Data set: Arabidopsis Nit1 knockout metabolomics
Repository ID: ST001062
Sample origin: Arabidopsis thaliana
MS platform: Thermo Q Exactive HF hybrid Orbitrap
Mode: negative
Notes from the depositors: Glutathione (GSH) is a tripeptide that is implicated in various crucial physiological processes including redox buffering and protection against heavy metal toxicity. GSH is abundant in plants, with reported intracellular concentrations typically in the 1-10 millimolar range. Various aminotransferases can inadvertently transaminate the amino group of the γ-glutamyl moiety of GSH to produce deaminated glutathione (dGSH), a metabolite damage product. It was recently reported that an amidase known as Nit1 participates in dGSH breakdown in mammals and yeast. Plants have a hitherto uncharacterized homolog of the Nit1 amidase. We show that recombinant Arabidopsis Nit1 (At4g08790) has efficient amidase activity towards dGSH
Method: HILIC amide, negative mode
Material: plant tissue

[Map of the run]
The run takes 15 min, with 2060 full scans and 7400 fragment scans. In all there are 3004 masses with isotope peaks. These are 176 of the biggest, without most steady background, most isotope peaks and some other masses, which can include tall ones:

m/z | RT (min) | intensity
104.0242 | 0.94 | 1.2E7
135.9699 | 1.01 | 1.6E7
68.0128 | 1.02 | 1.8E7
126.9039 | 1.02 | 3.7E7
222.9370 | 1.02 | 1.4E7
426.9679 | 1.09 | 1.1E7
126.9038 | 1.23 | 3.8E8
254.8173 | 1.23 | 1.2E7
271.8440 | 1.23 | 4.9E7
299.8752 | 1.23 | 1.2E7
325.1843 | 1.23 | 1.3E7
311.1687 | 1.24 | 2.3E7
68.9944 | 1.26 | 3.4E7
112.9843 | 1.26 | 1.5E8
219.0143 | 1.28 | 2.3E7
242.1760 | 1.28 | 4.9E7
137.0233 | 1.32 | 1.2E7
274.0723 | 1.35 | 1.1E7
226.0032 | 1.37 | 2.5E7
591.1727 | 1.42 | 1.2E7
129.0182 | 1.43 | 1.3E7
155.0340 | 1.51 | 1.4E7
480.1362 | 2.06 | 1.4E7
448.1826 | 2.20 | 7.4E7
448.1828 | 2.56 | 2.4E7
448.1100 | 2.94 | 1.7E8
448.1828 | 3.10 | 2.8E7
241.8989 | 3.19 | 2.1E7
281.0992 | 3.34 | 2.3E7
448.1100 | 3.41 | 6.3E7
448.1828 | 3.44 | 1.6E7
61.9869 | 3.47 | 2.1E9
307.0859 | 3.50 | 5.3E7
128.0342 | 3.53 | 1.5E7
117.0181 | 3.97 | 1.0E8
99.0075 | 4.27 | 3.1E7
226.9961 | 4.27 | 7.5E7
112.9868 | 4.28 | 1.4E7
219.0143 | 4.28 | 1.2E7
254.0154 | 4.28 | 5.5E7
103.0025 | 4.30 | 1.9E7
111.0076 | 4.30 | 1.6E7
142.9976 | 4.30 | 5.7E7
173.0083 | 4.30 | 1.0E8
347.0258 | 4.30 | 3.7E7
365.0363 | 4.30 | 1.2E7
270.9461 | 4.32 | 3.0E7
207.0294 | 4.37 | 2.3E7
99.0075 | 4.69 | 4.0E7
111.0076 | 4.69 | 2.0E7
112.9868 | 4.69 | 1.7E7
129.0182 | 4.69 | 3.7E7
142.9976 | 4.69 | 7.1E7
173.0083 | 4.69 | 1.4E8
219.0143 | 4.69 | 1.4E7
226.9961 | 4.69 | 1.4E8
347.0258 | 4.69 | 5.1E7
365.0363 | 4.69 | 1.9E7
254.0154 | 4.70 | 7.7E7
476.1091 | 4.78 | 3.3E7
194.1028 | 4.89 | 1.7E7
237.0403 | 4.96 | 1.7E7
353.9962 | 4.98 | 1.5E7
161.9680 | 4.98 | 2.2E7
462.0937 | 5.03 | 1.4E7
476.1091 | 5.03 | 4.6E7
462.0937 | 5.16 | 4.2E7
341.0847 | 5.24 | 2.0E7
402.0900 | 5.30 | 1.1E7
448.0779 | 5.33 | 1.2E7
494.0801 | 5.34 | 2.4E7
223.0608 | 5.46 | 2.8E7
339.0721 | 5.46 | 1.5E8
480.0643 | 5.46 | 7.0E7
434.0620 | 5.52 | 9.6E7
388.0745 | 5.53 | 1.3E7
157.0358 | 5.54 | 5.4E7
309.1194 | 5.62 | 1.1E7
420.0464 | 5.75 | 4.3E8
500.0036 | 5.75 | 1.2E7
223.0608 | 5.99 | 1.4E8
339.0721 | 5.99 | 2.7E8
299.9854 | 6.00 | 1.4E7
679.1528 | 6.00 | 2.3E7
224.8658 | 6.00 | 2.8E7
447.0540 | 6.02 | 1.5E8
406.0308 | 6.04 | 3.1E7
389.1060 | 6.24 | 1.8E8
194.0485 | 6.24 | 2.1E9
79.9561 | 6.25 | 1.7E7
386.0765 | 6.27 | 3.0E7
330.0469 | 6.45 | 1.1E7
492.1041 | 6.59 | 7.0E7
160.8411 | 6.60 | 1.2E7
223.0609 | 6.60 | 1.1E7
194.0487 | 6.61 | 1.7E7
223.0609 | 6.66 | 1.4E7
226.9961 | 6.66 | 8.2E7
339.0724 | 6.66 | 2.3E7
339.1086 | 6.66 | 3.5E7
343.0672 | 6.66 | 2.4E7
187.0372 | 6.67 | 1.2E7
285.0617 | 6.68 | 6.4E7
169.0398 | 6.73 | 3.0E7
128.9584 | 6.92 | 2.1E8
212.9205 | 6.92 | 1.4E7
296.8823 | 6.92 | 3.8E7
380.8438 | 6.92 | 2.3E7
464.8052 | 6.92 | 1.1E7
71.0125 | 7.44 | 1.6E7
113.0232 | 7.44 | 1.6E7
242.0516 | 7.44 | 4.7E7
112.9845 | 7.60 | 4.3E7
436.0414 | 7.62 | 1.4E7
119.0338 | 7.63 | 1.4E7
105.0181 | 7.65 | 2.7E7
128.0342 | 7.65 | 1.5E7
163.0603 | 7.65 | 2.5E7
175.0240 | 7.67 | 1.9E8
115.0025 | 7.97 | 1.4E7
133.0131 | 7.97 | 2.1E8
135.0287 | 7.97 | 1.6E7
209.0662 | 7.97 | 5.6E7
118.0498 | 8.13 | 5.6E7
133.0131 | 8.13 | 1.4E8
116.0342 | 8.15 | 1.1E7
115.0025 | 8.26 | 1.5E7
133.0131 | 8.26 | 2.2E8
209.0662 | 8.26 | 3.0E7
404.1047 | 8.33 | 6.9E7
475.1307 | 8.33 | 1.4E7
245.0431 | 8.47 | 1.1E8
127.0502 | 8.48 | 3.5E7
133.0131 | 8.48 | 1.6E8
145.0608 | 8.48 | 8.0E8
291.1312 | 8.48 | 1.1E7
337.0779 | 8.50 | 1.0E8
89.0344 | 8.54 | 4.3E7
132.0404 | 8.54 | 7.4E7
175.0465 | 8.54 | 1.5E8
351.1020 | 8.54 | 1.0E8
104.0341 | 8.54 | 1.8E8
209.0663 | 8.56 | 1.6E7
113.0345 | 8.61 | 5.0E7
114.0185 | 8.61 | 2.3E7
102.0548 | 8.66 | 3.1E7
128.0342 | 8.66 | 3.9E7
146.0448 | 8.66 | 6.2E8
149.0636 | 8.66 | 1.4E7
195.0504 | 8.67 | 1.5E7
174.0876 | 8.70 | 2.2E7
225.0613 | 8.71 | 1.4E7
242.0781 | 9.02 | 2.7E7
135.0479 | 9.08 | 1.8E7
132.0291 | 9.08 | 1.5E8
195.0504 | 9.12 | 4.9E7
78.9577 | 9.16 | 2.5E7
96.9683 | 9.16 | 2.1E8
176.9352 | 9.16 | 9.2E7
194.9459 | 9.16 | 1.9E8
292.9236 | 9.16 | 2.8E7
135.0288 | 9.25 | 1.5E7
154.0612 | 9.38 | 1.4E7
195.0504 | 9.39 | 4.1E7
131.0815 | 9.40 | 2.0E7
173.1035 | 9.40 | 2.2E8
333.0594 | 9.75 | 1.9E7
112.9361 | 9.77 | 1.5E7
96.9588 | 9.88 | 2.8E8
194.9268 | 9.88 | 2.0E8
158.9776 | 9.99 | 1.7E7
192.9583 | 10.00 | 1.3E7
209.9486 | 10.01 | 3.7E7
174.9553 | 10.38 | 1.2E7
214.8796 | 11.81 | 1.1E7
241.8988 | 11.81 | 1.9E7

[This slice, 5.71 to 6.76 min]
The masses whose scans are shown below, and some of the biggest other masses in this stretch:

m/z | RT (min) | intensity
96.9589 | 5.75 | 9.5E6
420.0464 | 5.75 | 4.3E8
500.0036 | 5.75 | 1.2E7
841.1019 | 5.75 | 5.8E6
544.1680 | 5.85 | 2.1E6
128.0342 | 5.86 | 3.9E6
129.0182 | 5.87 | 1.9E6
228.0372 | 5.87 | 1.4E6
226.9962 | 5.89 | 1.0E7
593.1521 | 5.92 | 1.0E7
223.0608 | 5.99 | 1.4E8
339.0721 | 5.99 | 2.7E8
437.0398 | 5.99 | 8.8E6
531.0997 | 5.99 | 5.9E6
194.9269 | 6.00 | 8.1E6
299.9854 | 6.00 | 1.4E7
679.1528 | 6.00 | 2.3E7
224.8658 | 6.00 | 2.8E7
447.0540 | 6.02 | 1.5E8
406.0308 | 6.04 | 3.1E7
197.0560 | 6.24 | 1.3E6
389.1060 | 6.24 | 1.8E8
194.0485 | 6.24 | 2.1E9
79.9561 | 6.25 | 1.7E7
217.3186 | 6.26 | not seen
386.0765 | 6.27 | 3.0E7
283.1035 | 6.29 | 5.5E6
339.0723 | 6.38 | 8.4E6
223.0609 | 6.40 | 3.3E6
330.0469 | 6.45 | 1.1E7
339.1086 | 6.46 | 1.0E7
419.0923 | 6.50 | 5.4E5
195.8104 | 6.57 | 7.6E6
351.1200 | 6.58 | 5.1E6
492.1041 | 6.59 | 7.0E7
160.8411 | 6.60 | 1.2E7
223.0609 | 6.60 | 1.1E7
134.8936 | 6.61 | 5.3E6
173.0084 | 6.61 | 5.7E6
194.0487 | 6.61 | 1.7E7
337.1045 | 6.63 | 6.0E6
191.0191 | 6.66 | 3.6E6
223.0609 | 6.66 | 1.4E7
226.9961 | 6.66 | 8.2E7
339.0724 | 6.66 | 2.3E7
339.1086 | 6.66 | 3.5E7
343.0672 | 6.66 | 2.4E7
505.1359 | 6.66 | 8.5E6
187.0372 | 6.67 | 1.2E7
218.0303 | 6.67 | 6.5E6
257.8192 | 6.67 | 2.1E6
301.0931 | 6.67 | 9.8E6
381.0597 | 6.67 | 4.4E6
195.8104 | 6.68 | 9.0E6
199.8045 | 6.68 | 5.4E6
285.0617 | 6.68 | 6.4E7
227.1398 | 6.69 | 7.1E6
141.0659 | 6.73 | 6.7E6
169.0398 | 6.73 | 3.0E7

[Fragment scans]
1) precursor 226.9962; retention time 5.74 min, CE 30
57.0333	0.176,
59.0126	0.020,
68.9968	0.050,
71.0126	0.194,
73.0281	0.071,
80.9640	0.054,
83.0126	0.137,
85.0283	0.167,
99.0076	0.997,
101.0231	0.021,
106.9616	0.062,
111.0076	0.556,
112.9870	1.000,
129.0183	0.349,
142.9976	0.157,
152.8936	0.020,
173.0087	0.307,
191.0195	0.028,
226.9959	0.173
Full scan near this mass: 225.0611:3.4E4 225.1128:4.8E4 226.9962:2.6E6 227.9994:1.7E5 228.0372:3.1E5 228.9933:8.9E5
Ion C6H8ClO7-, likely [M-H]- of C6H9ClO7; structure open.
Peak formulas, by exact mass: 57.0333 C3H5O-; 68.9968 C3HO2-; 71.0126 C3H3O2-; 73.0281 C3H5O2-; 83.0126 C4H3O2-; 85.0283 C4H5O2-; 99.0076 C4H3O3-; 111.0076 C5H3O3-; 112.9870 C4HO4-; 129.0183 C5H5O4- loss of CH3ClO3; 142.9976 C5H3O5-; 173.0087 C6H5O6-; 226.9959 C6H8ClO7- precursor
Chance of each structure: O=C1OC(C(O)CO)C2(O)OC12O as [M+Cl]-: 0.08; 5-[(1S)-1,2-dihydroxyethyl]-4-hydroperoxyoxolane-2,3-dione, O=C1OC(C(O)CO)C(OO)C1=O as [M+Cl]-: 0.07; 5-[(1S)-1,2-dihydroxyethyl]-3,3-dihydroxyoxolane-2,4-dione, O=C1OC(C(O)CO)C(=O)C1(O)O as [M+Cl]-: 0.06; O=C(O)C(O)C(O)C(Cl)C(O)C(=O)O as [M-H]- (in silico): 0.04; something else: 0.75

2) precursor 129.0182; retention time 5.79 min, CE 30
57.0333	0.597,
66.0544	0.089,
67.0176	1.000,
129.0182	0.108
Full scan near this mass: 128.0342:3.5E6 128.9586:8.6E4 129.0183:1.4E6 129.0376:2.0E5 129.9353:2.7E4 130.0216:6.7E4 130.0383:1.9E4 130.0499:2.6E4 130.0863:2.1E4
Tentative composition C5H5O4-.
Peak formulas, by exact mass: 57.0333 C3H5O- loss of C2O3; 67.0176 C4H3O- loss of CH2O3; 129.0182 C5H5O4- precursor

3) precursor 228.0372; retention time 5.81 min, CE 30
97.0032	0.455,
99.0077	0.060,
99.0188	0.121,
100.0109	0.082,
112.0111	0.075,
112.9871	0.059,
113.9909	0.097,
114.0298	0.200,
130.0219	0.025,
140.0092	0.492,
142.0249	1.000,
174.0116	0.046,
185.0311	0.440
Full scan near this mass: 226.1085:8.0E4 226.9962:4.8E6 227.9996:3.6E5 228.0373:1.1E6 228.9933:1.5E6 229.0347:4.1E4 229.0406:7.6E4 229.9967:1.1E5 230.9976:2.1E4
Tentative composition C6H6N5O5-.
Peak formulas, by exact mass: 97.0032 C3HN2O2-; 99.0188 C3H3N2O2-; 114.0298 C3H4N3O2-; 140.0092 C4H2N3O3- loss of C2H4N2O2; 142.0249 C4H4N3O3- loss of C2H2N2O2; 185.0311 C5H5N4O4- loss of HNCO

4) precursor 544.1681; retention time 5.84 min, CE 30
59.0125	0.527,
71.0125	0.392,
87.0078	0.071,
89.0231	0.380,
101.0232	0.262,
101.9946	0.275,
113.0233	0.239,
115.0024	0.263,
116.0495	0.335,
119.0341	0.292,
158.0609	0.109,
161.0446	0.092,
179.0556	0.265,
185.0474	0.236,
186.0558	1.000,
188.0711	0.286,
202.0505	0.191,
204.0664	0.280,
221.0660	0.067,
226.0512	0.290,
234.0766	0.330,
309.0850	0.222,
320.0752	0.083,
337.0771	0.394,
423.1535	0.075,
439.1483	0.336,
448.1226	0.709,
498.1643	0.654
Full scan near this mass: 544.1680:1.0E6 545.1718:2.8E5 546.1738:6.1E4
Tentative composition C23H30NO14-.
Peak formulas, by exact mass: 59.0125 C2H3O2-; 71.0125 C3H3O2-; 87.0078 C3H3O3-; 89.0231 C3H5O3-; 101.0232 C4H5O3-; 113.0233 C5H5O3-; 115.0024 C4H3O4-; 116.0495 C8H6N-; 119.0341 C4H7O4-; 158.0609 C10H8NO-; 161.0446 C6H9O5-; 179.0556 C6H11O6-; 186.0558 C11H8NO2-; 188.0711 C11H10NO2-; 202.0505 C11H8NO3-; 204.0664 C11H10NO3-; 221.0660 C8H13O7-; 226.0512 C13H8NO3-; 234.0766 C12H12NO4-; 320.0752 C15H14NO7-; 448.1226 C21H22NO10-

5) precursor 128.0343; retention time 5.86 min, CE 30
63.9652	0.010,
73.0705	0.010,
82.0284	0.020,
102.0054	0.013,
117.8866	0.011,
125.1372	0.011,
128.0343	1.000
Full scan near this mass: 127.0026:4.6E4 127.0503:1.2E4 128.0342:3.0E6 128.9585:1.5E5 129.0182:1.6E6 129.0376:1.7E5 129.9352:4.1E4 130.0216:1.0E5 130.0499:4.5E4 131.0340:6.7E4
Tentative composition C5H6NO3-.

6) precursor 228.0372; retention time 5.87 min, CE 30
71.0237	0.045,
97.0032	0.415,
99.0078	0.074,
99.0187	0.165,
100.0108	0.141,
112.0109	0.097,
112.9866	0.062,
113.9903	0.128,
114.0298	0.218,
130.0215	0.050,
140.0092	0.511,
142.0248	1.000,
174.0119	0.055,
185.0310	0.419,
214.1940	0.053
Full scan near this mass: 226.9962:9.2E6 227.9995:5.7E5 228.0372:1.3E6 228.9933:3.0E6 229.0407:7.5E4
Tentative composition C6H6N5O5-.
Peak formulas, by exact mass: 71.0237 C2H3N2O-; 97.0032 C3HN2O2-; 99.0187 C3H3N2O2-; 114.0298 C3H4N3O2-; 140.0092 C4H2N3O3- loss of C2H4N2O2; 142.0248 C4H4N3O3- loss of C2H2N2O2; 185.0310 C5H5N4O4- loss of HNCO

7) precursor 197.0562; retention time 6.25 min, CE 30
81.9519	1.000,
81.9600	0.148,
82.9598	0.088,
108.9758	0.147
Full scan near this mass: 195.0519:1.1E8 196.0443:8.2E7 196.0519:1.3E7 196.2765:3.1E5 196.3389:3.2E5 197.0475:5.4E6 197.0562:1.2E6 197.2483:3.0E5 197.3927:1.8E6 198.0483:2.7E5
Likely inorganic or metal-containing ion. The spectrum may be mixed.

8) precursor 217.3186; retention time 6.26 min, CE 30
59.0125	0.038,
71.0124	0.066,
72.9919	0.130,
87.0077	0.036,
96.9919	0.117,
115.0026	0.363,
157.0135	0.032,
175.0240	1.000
Unassigned.

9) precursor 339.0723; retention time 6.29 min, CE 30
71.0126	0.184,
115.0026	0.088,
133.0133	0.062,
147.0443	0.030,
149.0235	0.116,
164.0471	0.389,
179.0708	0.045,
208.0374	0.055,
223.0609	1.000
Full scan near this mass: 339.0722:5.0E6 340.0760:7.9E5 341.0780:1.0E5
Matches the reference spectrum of Sinapoyl malate. Formula C15H16O9, ion [M-H]-, structure COc1cc(C=CC(=O)OC(CC(=O)O)C(=O)O)cc(OC)c1O. Class: Cinnamic acids and derivatives.
Peak formulas, by exact mass: 71.0126 C3H3O2-; 115.0026 C4H3O4- (piece *C(CC(=O)O)C(=O)O); 133.0133 C4H5O5- (piece *OC(CC(=O)O)C(=O)O); 147.0443 C9H7O2-; 149.0235 C8H5O3-; 179.0708 C10H11O3- (piece *C=Cc1cc(OC)c(O)c(OC)c1); 223.0609 C11H11O5- (piece *OC(=O)C=Cc1cc(OC)c(O)c(OC)c1)

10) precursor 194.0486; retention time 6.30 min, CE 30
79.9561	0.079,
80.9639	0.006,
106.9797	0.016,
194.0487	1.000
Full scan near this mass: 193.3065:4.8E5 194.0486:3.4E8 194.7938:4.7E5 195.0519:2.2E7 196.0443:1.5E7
Best structure, with high confidence: MES, O=S(=O)(O)CCN1CCOCC1 (C6H13NO4S, [M-H]-).
Peak formulas, by exact mass: 80.9639 HO3S-; 106.9797 C2H3O3S- loss of C4H9NO; 194.0487 C6H12NO4S- precursor
Chance of each structure for C6H13NO4S [M-H]-: MES, O=S(=O)(O)CCN1CCOCC1: 0.91; something else: 0.09

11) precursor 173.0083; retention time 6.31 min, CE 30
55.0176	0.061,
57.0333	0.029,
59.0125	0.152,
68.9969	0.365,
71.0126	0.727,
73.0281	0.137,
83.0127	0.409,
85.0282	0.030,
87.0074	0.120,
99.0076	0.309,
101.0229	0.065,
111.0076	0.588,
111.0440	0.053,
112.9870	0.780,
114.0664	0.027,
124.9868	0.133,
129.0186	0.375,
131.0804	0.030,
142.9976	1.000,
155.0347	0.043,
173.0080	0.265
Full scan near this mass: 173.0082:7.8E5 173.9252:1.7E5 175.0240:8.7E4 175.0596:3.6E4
Tentative: Dehydroascorbic acid (C6H6O6, [M-H]-), O=C1OC(C(O)CO)C(=O)C1=O, or a close isomer. Class: Lactones.
Peak formulas, by exact mass: 55.0176 C3H3O-; 57.0333 C3H5O-; 59.0125 C2H3O2-; 68.9969 C3HO2-; 71.0126 C3H3O2-; 73.0281 C3H5O2- loss of C3O4; 83.0127 C4H3O2- loss of C2H2O4; 85.0282 C4H5O2- loss of C2O4; 87.0074 C3H3O3- loss of C3H2O3; 99.0076 C4H3O3- loss of C2H2O3; 111.0076 C5H3O3- loss of CH2O3; 112.9870 C4HO4- loss of C2H4O2; 129.0186 C5H5O4- loss of CO2; 142.9976 C5H3O5- loss of CH2O; 173.0080 C6H5O6- precursor

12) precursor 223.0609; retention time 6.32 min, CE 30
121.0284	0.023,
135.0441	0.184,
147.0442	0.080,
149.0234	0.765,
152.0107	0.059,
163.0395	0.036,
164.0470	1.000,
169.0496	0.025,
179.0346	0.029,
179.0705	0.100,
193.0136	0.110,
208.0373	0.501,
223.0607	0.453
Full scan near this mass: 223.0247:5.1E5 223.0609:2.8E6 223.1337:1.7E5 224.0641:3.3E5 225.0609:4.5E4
C11H12O5, seen as [M-H]-. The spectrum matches Sinapic acid, COc1cc(C=CC(=O)O)cc(OC)c1O (MSI level 2).
Peak formulas, by exact mass: 135.0441 C8H7O2- loss of C3H4O3; 149.0234 C8H5O3- loss of C3H6O2; 163.0395 C9H7O3- coumarate; 169.0496 C8H9O4- loss of C3H2O; 179.0705 C10H11O3- loss of CO2; 193.0136 C9H5O5- loss of C2H6; 223.0607 C11H11O5- precursor

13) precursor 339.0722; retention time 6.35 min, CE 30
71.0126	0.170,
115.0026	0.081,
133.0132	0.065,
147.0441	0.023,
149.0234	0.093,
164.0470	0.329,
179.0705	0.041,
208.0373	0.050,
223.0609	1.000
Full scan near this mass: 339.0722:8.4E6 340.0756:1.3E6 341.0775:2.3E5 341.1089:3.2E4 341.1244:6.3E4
Neutral formula C15H16O9 ([M-H]-); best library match Sinapoyl malate, SMILES COc1cc(C=CC(=O)OC(CC(=O)O)C(=O)O)cc(OC)c1O. (Phenylpropanoids and polyketides > Cinnamic acids and derivatives).
Peak formulas, by exact mass: 71.0126 C3H3O2-; 115.0026 C4H3O4- (piece *C(CC(=O)O)C(=O)O); 133.0132 C4H5O5- (piece *OC(CC(=O)O)C(=O)O); 147.0441 C9H7O2-; 149.0234 C8H5O3-; 179.0705 C10H11O3- (piece *C=Cc1cc(OC)c(O)c(OC)c1); 223.0609 C11H11O5- (piece *OC(=O)C=Cc1cc(OC)c(O)c(OC)c1)

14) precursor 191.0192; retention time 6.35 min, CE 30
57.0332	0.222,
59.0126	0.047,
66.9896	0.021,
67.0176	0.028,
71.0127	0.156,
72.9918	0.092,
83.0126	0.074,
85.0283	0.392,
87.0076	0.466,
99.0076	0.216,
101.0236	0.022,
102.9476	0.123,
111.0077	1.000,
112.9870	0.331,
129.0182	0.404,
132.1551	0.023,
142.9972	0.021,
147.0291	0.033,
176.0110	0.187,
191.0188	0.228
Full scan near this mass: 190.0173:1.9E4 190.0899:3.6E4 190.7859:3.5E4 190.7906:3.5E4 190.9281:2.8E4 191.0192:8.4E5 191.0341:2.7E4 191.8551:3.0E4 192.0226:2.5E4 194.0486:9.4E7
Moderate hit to Citric acid, O=C(O)CC(O)(CC(=O)O)C(=O)O; C6H8O7 as [M-H]-. The formula is firmer than the structure. Compound class: Organic acids and derivatives / Carboxylic acids and derivatives.
Peak formulas, by exact mass: 57.0332 C3H5O-; 59.0126 C2H3O2-; 67.0176 C4H3O-; 85.0283 C4H5O2-; 87.0076 C3H3O3-; 111.0077 C5H3O3- loss of CH4O4; 129.0182 C5H5O4- loss of CH2O3; 147.0291 C5H7O5- loss of CO2; 191.0188 C6H7O7- precursor

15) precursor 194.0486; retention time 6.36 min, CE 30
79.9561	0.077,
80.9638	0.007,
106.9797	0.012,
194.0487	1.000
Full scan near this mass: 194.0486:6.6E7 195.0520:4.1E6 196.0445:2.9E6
Best structure, with high confidence: MES, O=S(=O)(O)CCN1CCOCC1 (C6H13NO4S, [M-H]-).
Peak formulas, by exact mass: 80.9638 HO3S-; 106.9797 C2H3O3S- loss of C4H9NO; 194.0487 C6H12NO4S- precursor
Chance of each structure for C6H13NO4S [M-H]-: MES, O=S(=O)(O)CCN1CCOCC1: 0.91; something else: 0.09

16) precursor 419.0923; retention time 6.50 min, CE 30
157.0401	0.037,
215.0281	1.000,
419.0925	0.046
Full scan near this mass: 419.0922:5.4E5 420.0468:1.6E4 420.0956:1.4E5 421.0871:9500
Ranked ion formulas (unconfirmed): C15H19N2O12- 0.34.

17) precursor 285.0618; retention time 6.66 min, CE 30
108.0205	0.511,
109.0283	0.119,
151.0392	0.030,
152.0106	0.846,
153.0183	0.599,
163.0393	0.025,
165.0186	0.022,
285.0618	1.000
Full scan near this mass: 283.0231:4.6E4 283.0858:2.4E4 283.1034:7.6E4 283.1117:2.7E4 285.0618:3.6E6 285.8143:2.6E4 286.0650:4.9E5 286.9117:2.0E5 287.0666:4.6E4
Tentatively O=C(O)c1cc(OC2OCC(O)C(O)C2O)ccc1O or a related isomer (C12H14O8, [M-H]-).
Peak formulas, by exact mass: 109.0283 C6H5O2-; 153.0183 C7H5O4-; 285.0618 C12H13O8- precursor
Chance of each structure for C12H14O8 [M-H]-: O=C(O)c1cc(OC2OCC(O)C(O)C2O)ccc1O: 0.41; 2,3-dihydroxybenzoic acid, O=C(O)c1cccc(OC2OCC(O)C(O)C2O)c1O: 0.04; something else: 0.55

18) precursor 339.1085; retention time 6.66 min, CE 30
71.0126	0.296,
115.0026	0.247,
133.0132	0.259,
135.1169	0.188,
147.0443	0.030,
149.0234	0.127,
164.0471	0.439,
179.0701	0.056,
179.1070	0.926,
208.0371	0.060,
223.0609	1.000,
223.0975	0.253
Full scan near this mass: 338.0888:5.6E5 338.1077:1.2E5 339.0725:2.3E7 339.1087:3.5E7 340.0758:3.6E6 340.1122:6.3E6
Ion C16H19O8-, likely [M-H]- of C16H20O8; structure open.
Peak formulas, by exact mass: 71.0126 C3H3O2-; 115.0026 C4H3O4-; 133.0132 C4H5O5-; 135.1169 C10H15-; 149.0234 C8H5O3-; 179.0701 C10H11O3-; 179.1070 C11H15O2-; 223.0609 C11H11O5-; 223.0975 C12H15O4-

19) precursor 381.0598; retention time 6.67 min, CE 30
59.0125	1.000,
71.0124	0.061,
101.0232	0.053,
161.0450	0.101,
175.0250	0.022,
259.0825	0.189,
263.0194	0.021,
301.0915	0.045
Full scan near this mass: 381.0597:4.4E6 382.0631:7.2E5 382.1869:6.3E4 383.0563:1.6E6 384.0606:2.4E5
Ranked ion formulas (unconfirmed): C14H18ClO10- 0.43; C15H14ClN4O6- 0.15. Fragments with one fitting formula: 71.0124 C3H3O2-, 59.0125 C2H3O2-.

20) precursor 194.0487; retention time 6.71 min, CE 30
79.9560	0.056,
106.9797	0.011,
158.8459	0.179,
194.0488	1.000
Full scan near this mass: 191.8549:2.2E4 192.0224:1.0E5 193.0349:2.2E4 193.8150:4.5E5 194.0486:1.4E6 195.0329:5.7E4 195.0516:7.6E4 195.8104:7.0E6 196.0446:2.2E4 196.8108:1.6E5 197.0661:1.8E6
The ion is C6H12NO4S-. This scan alone may not settle the call.

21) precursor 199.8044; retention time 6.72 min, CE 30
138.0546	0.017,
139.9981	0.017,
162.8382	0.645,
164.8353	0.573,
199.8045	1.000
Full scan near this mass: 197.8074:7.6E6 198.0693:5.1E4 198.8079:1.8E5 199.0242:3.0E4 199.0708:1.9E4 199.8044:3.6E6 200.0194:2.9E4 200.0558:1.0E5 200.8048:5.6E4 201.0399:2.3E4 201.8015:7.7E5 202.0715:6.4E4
Likely inorganic or metal-containing ion. This scan alone may not settle the call.

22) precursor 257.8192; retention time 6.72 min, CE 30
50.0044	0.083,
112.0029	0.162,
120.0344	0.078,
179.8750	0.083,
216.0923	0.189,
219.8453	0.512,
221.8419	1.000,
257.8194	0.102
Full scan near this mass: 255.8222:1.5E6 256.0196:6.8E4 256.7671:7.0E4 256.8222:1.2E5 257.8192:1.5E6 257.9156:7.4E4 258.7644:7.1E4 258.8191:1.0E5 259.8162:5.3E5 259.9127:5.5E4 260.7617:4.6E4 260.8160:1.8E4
Likely inorganic or metal-containing ion. This scan alone may not settle the call.

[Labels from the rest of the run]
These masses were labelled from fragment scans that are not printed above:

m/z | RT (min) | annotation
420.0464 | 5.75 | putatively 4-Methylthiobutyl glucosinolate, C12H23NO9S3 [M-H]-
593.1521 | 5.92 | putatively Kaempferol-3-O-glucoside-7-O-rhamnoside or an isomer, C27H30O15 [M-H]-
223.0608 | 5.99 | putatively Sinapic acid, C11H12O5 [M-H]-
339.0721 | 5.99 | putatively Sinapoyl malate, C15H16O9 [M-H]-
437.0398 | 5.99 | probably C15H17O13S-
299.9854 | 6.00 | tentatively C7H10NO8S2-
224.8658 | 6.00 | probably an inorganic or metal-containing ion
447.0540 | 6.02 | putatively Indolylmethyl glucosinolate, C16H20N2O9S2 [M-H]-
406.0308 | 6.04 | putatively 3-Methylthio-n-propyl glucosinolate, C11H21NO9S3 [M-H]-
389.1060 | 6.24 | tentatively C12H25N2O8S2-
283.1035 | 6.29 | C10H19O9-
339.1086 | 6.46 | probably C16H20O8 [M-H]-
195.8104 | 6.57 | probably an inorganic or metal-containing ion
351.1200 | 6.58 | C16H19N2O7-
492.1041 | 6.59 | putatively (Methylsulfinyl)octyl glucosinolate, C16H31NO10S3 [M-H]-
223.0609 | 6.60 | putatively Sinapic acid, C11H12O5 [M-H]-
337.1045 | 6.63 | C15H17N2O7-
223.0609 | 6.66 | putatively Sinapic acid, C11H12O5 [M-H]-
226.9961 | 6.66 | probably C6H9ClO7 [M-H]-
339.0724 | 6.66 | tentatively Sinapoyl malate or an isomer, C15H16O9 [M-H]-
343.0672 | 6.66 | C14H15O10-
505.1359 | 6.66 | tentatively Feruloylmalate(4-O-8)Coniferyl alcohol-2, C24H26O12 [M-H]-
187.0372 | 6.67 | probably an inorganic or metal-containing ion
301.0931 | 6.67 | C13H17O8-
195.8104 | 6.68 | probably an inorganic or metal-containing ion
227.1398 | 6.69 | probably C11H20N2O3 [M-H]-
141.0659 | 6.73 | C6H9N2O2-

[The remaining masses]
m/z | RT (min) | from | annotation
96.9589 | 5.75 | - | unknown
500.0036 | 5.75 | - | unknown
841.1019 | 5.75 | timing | probably [2M-H]- of the molecule that gives 420.0464 (putatively 4-Methylthiobutyl glucosinolate)
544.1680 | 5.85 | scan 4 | tentatively C23H30NO14-
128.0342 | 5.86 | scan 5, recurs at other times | tentatively C5H6NO3- (perhaps background, or a peak's tail)
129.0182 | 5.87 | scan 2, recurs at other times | tentatively C5H5O4- (perhaps background, or a peak's tail)
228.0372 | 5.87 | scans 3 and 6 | tentatively C6H6N5O5-
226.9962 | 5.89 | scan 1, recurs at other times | probably C6H9ClO7 [M-H]- (perhaps background, or a peak's tail)
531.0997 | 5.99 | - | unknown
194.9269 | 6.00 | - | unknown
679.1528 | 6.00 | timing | probably [2M-H]- of the molecule that gives 339.0721 (putatively Sinapoyl malate)
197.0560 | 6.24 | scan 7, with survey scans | probably an isotope peak of 194.0485
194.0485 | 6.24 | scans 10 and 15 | MES, C6H13NO4S [M-H]-, usually a lab contaminant
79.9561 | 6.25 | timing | probably an in-source fragment of the molecule that gives 194.0485 (MES), usually a lab contaminant
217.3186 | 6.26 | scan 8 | unknown
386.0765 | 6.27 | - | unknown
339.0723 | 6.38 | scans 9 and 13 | putatively Sinapoyl malate, C15H16O9 [M-H]-
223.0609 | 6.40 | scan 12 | putatively Sinapic acid, C11H12O5 [M-H]-
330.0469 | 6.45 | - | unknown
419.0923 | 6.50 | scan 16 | unknown
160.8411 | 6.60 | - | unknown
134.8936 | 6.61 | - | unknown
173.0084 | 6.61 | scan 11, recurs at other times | tentatively Dehydroascorbic acid or an isomer, C6H6O6 [M-H]- (perhaps background, or a peak's tail)
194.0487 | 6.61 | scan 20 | probably C6H12NO4S-
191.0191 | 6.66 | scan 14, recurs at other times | tentatively Citric acid or an isomer, C6H8O7 [M-H]- (perhaps background, or a peak's tail)
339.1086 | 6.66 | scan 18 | probably C16H20O8 [M-H]-
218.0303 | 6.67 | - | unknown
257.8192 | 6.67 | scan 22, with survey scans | probably an isotope peak of 255.8222
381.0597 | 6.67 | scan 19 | unknown
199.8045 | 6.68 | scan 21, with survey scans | probably an isotope peak of 197.8074
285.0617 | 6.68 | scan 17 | tentatively O=C(O)c1cc(OC2OCC(O)C(O)C2O)ccc1O or an isomer, C12H14O8 [M-H]-
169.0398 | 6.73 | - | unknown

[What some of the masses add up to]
- At 5.75 min, 2 masses probably come from one molecule, putatively 4-Methylthiobutyl glucosinolate (C12H23NO9S3): 420.0464 [M-H]- and 841.1019 [2M-H]-.
- At 5.99 min, 2 masses probably come from one molecule, putatively Sinapoyl malate (C15H16O9): 339.0721 [M-H]- and 679.1528 [2M-H]-.
- At 6.24 min, 2 masses probably come from one molecule, MES (C6H13NO4S), usually a lab contaminant: 194.0485 [M-H]- and 79.9561 fragment.